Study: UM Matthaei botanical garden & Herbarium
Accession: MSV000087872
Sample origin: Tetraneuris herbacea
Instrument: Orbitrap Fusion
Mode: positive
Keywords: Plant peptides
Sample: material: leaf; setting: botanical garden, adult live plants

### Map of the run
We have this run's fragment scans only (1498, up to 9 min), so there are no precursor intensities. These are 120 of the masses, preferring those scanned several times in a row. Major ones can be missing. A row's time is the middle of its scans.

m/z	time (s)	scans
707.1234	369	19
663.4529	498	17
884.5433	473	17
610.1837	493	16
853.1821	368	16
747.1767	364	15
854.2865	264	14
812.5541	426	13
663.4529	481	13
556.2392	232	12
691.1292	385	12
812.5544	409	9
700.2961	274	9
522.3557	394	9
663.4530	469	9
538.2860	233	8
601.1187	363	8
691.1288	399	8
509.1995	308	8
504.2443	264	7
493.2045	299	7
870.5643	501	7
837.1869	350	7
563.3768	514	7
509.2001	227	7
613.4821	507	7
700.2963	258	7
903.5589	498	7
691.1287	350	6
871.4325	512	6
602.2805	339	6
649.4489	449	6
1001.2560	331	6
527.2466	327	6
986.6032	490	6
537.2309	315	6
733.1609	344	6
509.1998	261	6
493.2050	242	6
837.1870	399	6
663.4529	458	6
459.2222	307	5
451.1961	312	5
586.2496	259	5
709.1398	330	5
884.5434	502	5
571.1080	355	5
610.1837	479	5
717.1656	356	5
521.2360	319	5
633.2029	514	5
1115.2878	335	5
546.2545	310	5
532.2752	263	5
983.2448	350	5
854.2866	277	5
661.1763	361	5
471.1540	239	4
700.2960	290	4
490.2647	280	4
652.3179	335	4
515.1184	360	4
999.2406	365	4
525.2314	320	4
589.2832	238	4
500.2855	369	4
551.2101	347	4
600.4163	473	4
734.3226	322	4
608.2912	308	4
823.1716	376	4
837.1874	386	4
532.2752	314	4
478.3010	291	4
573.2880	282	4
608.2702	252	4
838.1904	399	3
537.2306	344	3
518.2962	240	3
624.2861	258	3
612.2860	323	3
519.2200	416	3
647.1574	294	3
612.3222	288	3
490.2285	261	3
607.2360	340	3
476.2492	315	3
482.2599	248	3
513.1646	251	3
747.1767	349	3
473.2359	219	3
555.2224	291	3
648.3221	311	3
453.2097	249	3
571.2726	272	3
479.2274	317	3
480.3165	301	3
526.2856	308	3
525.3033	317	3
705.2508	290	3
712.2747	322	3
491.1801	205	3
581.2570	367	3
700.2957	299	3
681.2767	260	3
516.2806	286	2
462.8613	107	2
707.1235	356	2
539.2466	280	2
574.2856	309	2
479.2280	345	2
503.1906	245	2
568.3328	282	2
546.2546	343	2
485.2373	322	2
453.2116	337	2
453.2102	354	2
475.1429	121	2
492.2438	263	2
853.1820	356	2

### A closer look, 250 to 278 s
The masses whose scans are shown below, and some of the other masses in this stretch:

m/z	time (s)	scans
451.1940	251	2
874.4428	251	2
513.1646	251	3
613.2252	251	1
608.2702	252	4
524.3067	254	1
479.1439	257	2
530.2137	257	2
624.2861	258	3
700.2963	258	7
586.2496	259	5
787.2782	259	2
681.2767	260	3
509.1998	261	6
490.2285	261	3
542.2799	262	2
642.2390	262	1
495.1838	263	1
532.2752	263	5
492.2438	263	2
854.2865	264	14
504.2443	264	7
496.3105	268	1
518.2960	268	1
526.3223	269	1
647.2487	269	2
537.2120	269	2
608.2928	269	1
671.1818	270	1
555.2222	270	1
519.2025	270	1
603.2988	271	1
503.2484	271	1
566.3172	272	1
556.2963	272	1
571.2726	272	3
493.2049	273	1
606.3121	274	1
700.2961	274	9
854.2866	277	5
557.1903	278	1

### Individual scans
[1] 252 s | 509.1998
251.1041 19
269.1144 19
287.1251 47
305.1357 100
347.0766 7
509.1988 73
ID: Ion C23H34NaO11+, likely [M+Na]+ of C23H34O11; structure open.
Chance of each structure for C23H34O11 [M+Na]+: C=C1C(=O)OC(CC(C)=O)C1CC(=O)C(C)CCCOC1OC(COC(C)=O)C(O)C(O)C1O (0.32); something else (0.68)
Fragment ions: m/z 251.1041 C15H16NaO2+; m/z 269.1144 C15H18NaO3+; m/z 287.1251 C15H20NaO4+; m/z 305.1357 C15H22NaO5+; m/z 509.1988 C23H34NaO11+ (precursor)

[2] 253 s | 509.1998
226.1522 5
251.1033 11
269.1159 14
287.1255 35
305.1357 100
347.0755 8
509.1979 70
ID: Ion C23H34NaO11+, likely [M+Na]+ of C23H34O11; structure open.
Chance of each structure for C23H34O11 [M+Na]+: C=C1C(=O)OC(CC(C)=O)C1CC(=O)C(C)CCCOC1OC(COC(C)=O)C(O)C(O)C1O (0.32); something else (0.68)
Fragment ions: m/z 251.1033 C15H16NaO2+; m/z 269.1159 C15H18NaO3+; m/z 287.1255 C15H20NaO4+; m/z 305.1357 C15H22NaO5+; m/z 347.0755 C15H16NaO8+; m/z 509.1979 C23H34NaO11+ (precursor)

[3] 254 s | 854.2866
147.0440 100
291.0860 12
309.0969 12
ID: Tentative composition C42H48NO18+.
Fragment ions: m/z 147.0440 C9H7O2+; m/z 291.0860 C15H15O6+; m/z 309.0969 C15H17O7+

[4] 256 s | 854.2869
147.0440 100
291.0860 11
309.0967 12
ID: Tentative composition C42H48NO18+.
Fragment ions: m/z 147.0440 C9H7O2+; m/z 291.0860 C15H15O6+; m/z 309.0967 C15H17O7+

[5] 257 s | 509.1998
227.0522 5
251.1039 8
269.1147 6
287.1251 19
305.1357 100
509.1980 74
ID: Ion C23H34NaO11+, likely [M+Na]+ of C23H34O11; structure open.
Chance of each structure for C23H34O11 [M+Na]+: C=C1C(=O)OC(CC(C)=O)C1CC(=O)C(C)CCCOC1OC(COC(C)=O)C(O)C(O)C1O (0.32); something else (0.68)
Fragment ions: m/z 227.0522 C8H12NaO6+; m/z 251.1039 C15H16NaO2+; m/z 269.1147 C15H18NaO3+; m/z 287.1251 C15H20NaO4+; m/z 305.1357 C15H22NaO5+; m/z 509.1980 C23H34NaO11+ (precursor)

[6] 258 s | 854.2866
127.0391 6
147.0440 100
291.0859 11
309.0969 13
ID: Tentative composition C42H48NO18+.
Fragment ions: m/z 127.0391 C6H7O3+; m/z 147.0440 C9H7O2+; m/z 291.0859 C15H15O6+; m/z 309.0969 C15H17O7+

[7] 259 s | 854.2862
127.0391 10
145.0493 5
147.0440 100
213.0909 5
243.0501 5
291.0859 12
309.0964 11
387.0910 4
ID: Tentative composition C42H48NO18+.
Fragment ions: m/z 127.0391 C6H7O3+; m/z 145.0493 C6H9O4+; m/z 147.0440 C9H7O2+; m/z 213.0909 C14H13O2+; m/z 243.0501 C10H11O7+; m/z 291.0859 C15H15O6+; m/z 309.0964 C15H17O7+; m/z 387.0910 C16H19O11+

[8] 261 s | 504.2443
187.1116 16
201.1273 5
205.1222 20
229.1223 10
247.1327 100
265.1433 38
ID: Comes out with scan 1, and the two masses fit one molecule, C23H34O11, as [M+Na]+ there and [M+NH4]+ here. So this ion is probably C23H38NO11+.
Fragment ions: m/z 187.1116 C13H15O+; m/z 201.1273 C14H17O+; m/z 205.1222 C13H17O2+; m/z 229.1223 C15H17O2+; m/z 247.1327 C15H19O3+; m/z 265.1433 C15H21O4+

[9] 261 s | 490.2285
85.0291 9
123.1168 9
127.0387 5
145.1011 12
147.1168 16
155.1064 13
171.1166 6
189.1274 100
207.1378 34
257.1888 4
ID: Ion C22H36NO11+, likely [M+NH4]+ of C22H32O11; structure open.
Fragment ions: m/z 85.0291 C4H5O2+; m/z 123.1168 C9H15+; m/z 127.0387 C6H7O3+; m/z 145.1011 C11H13+; m/z 147.1168 C11H15+; m/z 155.1064 C9H15O2+; m/z 171.1166 C13H15+; m/z 189.1274 C13H17O+; m/z 207.1378 C13H19O2+

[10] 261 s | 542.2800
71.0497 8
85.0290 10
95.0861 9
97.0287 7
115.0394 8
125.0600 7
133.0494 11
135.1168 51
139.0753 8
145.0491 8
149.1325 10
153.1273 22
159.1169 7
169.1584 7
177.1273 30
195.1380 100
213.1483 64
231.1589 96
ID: Ion C23H44NO13+, likely [M+NH4]+ of C23H40O13; structure open. Likely class: Fatty Acyls.
Fragment ions: m/z 71.0497 C4H7O+; m/z 85.0290 C4H5O2+; m/z 95.0861 C7H11+; m/z 97.0287 C5H5O2+; m/z 115.0394 C5H7O3+; m/z 125.0600 C7H9O2+; m/z 133.0494 C5H9O4+; m/z 135.1168 C10H15+; m/z 139.0753 C8H11O2+; m/z 145.0491 C6H9O4+; m/z 149.1325 C11H17+; m/z 153.1273 C10H17O+; m/z 159.1169 C12H15+; m/z 169.1584 C11H21O+; m/z 177.1273 C12H17O+; m/z 195.1380 C12H19O2+; m/z 213.1483 C12H21O3+; m/z 231.1589 C12H23O4+

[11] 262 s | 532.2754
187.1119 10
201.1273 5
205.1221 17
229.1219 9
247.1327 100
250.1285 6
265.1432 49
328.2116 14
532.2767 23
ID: Ion C25H42NO11+, likely [M+NH4]+ of C25H38O11; structure open.
Fragment ions: m/z 187.1119 C13H15O+; m/z 201.1273 C14H17O+; m/z 205.1221 C13H17O2+; m/z 229.1219 C15H17O2+; m/z 247.1327 C15H19O3+; m/z 250.1285 C10H20NO6+; m/z 265.1432 C15H21O4+; m/z 328.2116 C17H30NO5+; m/z 532.2767 C25H42NO11+ (precursor)

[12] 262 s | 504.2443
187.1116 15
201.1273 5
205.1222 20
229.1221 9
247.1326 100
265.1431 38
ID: Appears at about the same time as scan 1, and the two masses fit one molecule, C23H34O11, as [M+Na]+ there and [M+NH4]+ here. That would make the ion C23H38NO11+.
Fragment ions: m/z 187.1116 C13H15O+; m/z 201.1273 C14H17O+; m/z 205.1222 C13H17O2+; m/z 229.1221 C15H17O2+; m/z 247.1326 C15H19O3+; m/z 265.1431 C15H21O4+

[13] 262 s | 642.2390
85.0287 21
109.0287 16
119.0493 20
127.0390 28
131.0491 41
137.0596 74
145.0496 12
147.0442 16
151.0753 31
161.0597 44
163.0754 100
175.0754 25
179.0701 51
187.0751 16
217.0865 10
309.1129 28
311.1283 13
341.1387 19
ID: Ion C29H40NO15+, likely [M+NH4]+ of C29H36O15; structure open.
Chance of each structure for C29H36O15 [M+NH4]+: COc1cc(C=CCO)ccc1OC(CO)C(O)c1ccc(OC2OC(COC(=O)CC(=O)O)C(O)C(O)C2O)c(OC)c1 (in silico) (0.06); COc1cc(C(OC2OC(COC(=O)CC(=O)O)C(O)C(O)C2O)C(CO)Oc2ccc(C=CCO)cc2OC)ccc1O (in silico) (0.04); something else (0.90)
Fragment ions: m/z 85.0287 C4H5O2+; m/z 109.0287 C6H5O2+; m/z 119.0493 C8H7O+; m/z 127.0390 C6H7O3+; m/z 131.0491 C9H7O+; m/z 137.0596 C8H9O2+; m/z 145.0496 C6H9O4+; m/z 147.0442 C9H7O2+; m/z 151.0753 C9H11O2+; m/z 161.0597 C10H9O2+; m/z 163.0754 C10H11O2+; m/z 175.0754 C11H11O2+; m/z 179.0701 C10H11O3+; m/z 187.0751 C12H11O2+; m/z 217.0865 C13H13O3+; m/z 309.1129 C19H17O4+; m/z 311.1283 C19H19O4+; m/z 341.1387 C20H21O5+

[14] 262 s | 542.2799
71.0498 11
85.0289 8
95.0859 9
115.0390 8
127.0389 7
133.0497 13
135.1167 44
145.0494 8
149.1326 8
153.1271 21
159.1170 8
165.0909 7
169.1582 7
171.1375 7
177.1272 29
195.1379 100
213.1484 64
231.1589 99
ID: Ion C23H44NO13+, likely [M+NH4]+ of C23H40O13; structure open.
Fragment ions: m/z 71.0498 C4H7O+; m/z 85.0289 C4H5O2+; m/z 95.0859 C7H11+; m/z 115.0390 C5H7O3+; m/z 127.0389 C6H7O3+; m/z 133.0497 C5H9O4+; m/z 135.1167 C10H15+; m/z 145.0494 C6H9O4+; m/z 149.1326 C11H17+; m/z 153.1271 C10H17O+; m/z 159.1170 C12H15+; m/z 165.0909 C10H13O2+; m/z 169.1582 C11H21O+; m/z 171.1375 C10H19O2+; m/z 177.1272 C12H17O+; m/z 195.1379 C12H19O2+; m/z 213.1484 C12H21O3+; m/z 231.1589 C12H23O4+

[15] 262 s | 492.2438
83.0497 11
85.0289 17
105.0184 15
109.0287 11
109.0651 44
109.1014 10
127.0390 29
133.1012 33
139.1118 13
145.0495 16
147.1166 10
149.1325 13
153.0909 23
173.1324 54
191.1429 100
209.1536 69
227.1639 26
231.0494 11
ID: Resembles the [M+NH4]+ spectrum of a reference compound (CC(=O)CCC1=C(C)C(OC2OC(CO)C(O)C(O)C2O)C(O)CC1(C)C, m/z 406.2435); the precursor differs by +C3H2O3. Likely C22H34O11, observed as [M+NH4]+. The link is tentative.
Fragment ions: m/z 83.0497 C5H7O+; m/z 85.0289 C4H5O2+; m/z 109.0651 C7H9O+; m/z 109.1014 C8H13+; m/z 133.1012 C10H13+; m/z 145.0495 C6H9O4+; m/z 147.1166 C11H15+; m/z 149.1325 C11H17+; m/z 173.1324 C13H17+; m/z 191.1429 C13H19O+; m/z 209.1536 C13H21O2+; m/z 227.1639 C13H23O3+; m/z 231.0494 C9H11O7+

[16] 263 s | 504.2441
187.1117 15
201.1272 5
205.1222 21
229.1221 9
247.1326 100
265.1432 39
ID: Comes out with scan 1, and the two masses fit one molecule, C23H34O11, as [M+Na]+ there and [M+NH4]+ here. The ion is then C23H38NO11+.
Fragment ions: m/z 187.1117 C13H15O+; m/z 201.1272 C14H17O+; m/z 205.1222 C13H17O2+; m/z 229.1221 C15H17O2+; m/z 247.1326 C15H19O3+; m/z 265.1432 C15H21O4+

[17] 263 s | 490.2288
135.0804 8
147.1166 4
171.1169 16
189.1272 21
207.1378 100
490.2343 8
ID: Ion C22H36NO11+, likely [M+NH4]+ of C22H32O11; structure open.
Fragment ions: m/z 135.0804 C9H11O+; m/z 147.1166 C11H15+; m/z 171.1169 C13H15+; m/z 189.1272 C13H17O+; m/z 207.1378 C13H19O2+; m/z 490.2343 C22H36NO11+ (precursor)

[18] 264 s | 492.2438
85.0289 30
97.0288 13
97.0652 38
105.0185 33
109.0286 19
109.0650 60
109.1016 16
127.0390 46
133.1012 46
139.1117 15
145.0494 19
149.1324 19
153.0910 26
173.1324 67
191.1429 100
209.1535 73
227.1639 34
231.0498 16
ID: Ion C22H38NO11+, likely [M+NH4]+ of C22H34O11; structure open.
Fragment ions: m/z 85.0289 C4H5O2+; m/z 97.0288 C5H5O2+; m/z 97.0652 C6H9O+; m/z 105.0185 C3H5O4+; m/z 109.0286 C6H5O2+; m/z 109.0650 C7H9O+; m/z 109.1016 C8H13+; m/z 127.0390 C6H7O3+; m/z 133.1012 C10H13+; m/z 139.1117 C9H15O+; m/z 145.0494 C6H9O4+; m/z 149.1324 C11H17+; m/z 153.0910 C9H13O2+; m/z 173.1324 C13H17+; m/z 191.1429 C13H19O+; m/z 209.1535 C13H21O2+; m/z 227.1639 C13H23O3+; m/z 231.0498 C9H11O7+

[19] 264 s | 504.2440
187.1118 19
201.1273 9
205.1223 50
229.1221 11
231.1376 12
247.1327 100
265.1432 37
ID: This mass peaks at the same time as that of scan 1, and the two masses fit one molecule, C23H34O11, as [M+Na]+ there and [M+NH4]+ here. So this ion is probably C23H38NO11+.
Fragment ions: m/z 187.1118 C13H15O+; m/z 201.1273 C14H17O+; m/z 205.1223 C13H17O2+; m/z 229.1221 C15H17O2+; m/z 231.1376 C15H19O2+; m/z 247.1327 C15H19O3+; m/z 265.1432 C15H21O4+

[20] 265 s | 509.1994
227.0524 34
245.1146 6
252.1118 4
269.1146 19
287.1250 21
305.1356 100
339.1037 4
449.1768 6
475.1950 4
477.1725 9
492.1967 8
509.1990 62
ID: Ion C23H34NaO11+, likely [M+Na]+ of C23H34O11; structure open.
Chance of each structure for C23H34O11 [M+Na]+: C=C1C(=O)OC(CC(C)=O)C1CC(=O)C(C)CCCOC1OC(COC(C)=O)C(O)C(O)C1O (0.32); something else (0.68)
Fragment ions: m/z 227.0524 C8H12NaO6+; m/z 245.1146 C13H18NaO3+; m/z 269.1146 C15H18NaO3+; m/z 287.1250 C15H20NaO4+; m/z 305.1356 C15H22NaO5+; m/z 339.1037 C14H20NaO8+; m/z 449.1768 C21H30NaO9+ (loss of C2H4O2); m/z 477.1725 C22H30NaO10+ (loss of CH4O); m/z 509.1990 C23H34NaO11+ (precursor)

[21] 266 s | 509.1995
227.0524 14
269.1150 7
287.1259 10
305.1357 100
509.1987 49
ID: Ion C23H34NaO11+, likely [M+Na]+ of C23H34O11; structure open.
Chance of each structure for C23H34O11 [M+Na]+: C=C1C(=O)OC(CC(C)=O)C1CC(=O)C(C)CCCOC1OC(COC(C)=O)C(O)C(O)C1O (0.32); something else (0.68)
Fragment ions: m/z 227.0524 C8H12NaO6+; m/z 269.1150 C15H18NaO3+; m/z 287.1259 C15H20NaO4+; m/z 305.1357 C15H22NaO5+; m/z 509.1987 C23H34NaO11+ (precursor)

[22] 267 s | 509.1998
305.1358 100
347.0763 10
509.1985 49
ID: Ion C23H34NaO11+, likely [M+Na]+ of C23H34O11; structure open.
Chance of each structure for C23H34O11 [M+Na]+: C=C1C(=O)OC(CC(C)=O)C1CC(=O)C(C)CCCOC1OC(COC(C)=O)C(O)C(O)C1O (0.32); something else (0.68)
Fragment ions: m/z 305.1358 C15H22NaO5+; m/z 509.1985 C23H34NaO11+ (precursor)

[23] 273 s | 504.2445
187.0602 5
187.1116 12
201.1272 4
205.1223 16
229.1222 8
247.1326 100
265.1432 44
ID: This mass peaks at the same time as that of scan 1, and together they fit one molecule, C23H34O11, as [M+Na]+ there and [M+NH4]+ here. That would make the ion C23H38NO11+.
Fragment ions: m/z 187.0602 C8H11O5+; m/z 187.1116 C13H15O+; m/z 201.1272 C14H17O+; m/z 205.1223 C13H17O2+; m/z 229.1222 C15H17O2+; m/z 247.1326 C15H19O3+; m/z 265.1432 C15H21O4+

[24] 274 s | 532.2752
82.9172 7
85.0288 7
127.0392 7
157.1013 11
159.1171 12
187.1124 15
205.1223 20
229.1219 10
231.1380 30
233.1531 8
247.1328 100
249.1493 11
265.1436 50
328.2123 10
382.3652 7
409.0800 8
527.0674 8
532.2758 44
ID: Ion C25H42NO11+, likely [M+NH4]+ of C25H38O11; structure open.
Fragment ions: m/z 85.0288 C4H5O2+; m/z 127.0392 C6H7O3+; m/z 157.1013 C12H13+; m/z 159.1171 C12H15+; m/z 187.1124 C13H15O+; m/z 205.1223 C13H17O2+; m/z 229.1219 C15H17O2+; m/z 231.1380 C15H19O2+; m/z 233.1531 C15H21O2+; m/z 247.1328 C15H19O3+; m/z 249.1493 C15H21O3+; m/z 265.1436 C15H21O4+; m/z 328.2123 C17H30NO5+; m/z 532.2758 C25H42NO11+ (precursor)

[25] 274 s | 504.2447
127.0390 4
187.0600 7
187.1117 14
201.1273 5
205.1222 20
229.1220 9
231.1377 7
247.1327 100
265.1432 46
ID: This mass peaks at the same time as that of scan 1, and the two masses fit one molecule, C23H34O11, as [M+Na]+ there and [M+NH4]+ here. That would make the ion C23H38NO11+.
Fragment ions: m/z 127.0390 C6H7O3+; m/z 187.0600 C8H11O5+; m/z 187.1117 C13H15O+; m/z 201.1273 C14H17O+; m/z 205.1222 C13H17O2+; m/z 229.1220 C15H17O2+; m/z 231.1377 C15H19O2+; m/z 247.1327 C15H19O3+; m/z 265.1432 C15H21O4+

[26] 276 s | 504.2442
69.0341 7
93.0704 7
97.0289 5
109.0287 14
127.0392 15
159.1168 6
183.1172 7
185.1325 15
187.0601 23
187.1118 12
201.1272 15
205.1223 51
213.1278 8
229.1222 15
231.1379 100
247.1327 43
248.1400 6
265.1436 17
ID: This mass peaks at the same time as that of scan 1, and the two masses fit one molecule, C23H34O11, as [M+Na]+ there and [M+NH4]+ here. The ion is then C23H38NO11+.
Fragment ions: m/z 69.0341 C4H5O+; m/z 93.0704 C7H9+; m/z 97.0289 C5H5O2+; m/z 109.0287 C6H5O2+; m/z 127.0392 C6H7O3+; m/z 159.1168 C12H15+; m/z 183.1172 C14H15+; m/z 185.1325 C14H17+; m/z 187.0601 C8H11O5+; m/z 187.1118 C13H15O+; m/z 201.1272 C14H17O+; m/z 205.1223 C13H17O2+; m/z 213.1278 C15H17O+; m/z 229.1222 C15H17O2+; m/z 231.1379 C15H19O2+; m/z 247.1327 C15H19O3+; m/z 265.1436 C15H21O4+

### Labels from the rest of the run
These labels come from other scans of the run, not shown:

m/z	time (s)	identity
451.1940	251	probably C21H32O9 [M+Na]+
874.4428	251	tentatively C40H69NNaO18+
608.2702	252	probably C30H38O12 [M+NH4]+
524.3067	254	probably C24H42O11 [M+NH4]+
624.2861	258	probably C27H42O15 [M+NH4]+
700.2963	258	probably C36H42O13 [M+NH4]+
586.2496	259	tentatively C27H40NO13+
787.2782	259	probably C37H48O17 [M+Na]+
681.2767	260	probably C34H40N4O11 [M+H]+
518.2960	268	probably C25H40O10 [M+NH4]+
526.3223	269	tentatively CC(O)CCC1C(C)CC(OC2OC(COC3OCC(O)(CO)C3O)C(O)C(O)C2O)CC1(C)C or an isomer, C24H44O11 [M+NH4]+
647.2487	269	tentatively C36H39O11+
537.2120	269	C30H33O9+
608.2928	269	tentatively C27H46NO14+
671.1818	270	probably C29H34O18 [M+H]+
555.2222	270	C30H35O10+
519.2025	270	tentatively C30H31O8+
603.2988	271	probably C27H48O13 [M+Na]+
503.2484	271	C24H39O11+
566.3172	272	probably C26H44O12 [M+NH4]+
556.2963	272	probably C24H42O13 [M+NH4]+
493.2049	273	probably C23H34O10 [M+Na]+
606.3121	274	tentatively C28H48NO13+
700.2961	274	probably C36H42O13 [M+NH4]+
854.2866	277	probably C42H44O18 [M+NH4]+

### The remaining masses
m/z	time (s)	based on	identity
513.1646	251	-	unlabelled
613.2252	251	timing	probably [M+Na]+ of the molecule that gives 608.2702 (C30H38O12)
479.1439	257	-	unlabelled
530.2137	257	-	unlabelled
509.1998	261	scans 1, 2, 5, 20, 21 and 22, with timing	probably [M+Na]+ of the molecule that gives 504.2443 (C23H34O11)
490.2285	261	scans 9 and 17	probably C22H32O11 [M+NH4]+
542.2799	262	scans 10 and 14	probably C23H40O13 [M+NH4]+
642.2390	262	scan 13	probably C29H36O15 [M+NH4]+
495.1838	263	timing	probably [M+Na]+ of the molecule that gives 490.2285 (C22H32O11)
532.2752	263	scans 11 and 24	probably C25H38O11 [M+NH4]+
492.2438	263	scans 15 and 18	probably C22H34O11 [M+NH4]+
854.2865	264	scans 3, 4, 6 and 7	tentatively C42H48NO18+
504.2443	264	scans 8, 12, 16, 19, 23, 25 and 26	probably C23H34O11 [M+NH4]+
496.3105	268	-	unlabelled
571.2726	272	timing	probably [M+Na]+ of the molecule that gives 566.3172 (C26H44O12)
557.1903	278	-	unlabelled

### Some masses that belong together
- At 252 s, 2 masses probably come from one molecule, C30H38O12: 608.2702 [M+NH4]+ and 613.2252 [M+Na]+.
- At 261 s, 2 masses probably come from one molecule, C22H32O11: 490.2285 [M+NH4]+ and 495.1838 [M+Na]+.
- At 264 s, 2 masses probably come from one molecule, C23H34O11: 504.2443 [M+NH4]+ and 509.1998 [M+Na]+.
- At 272 s, 2 masses probably come from one molecule, C26H44O12: 566.3172 [M+NH4]+ and 571.2726 [M+Na]+.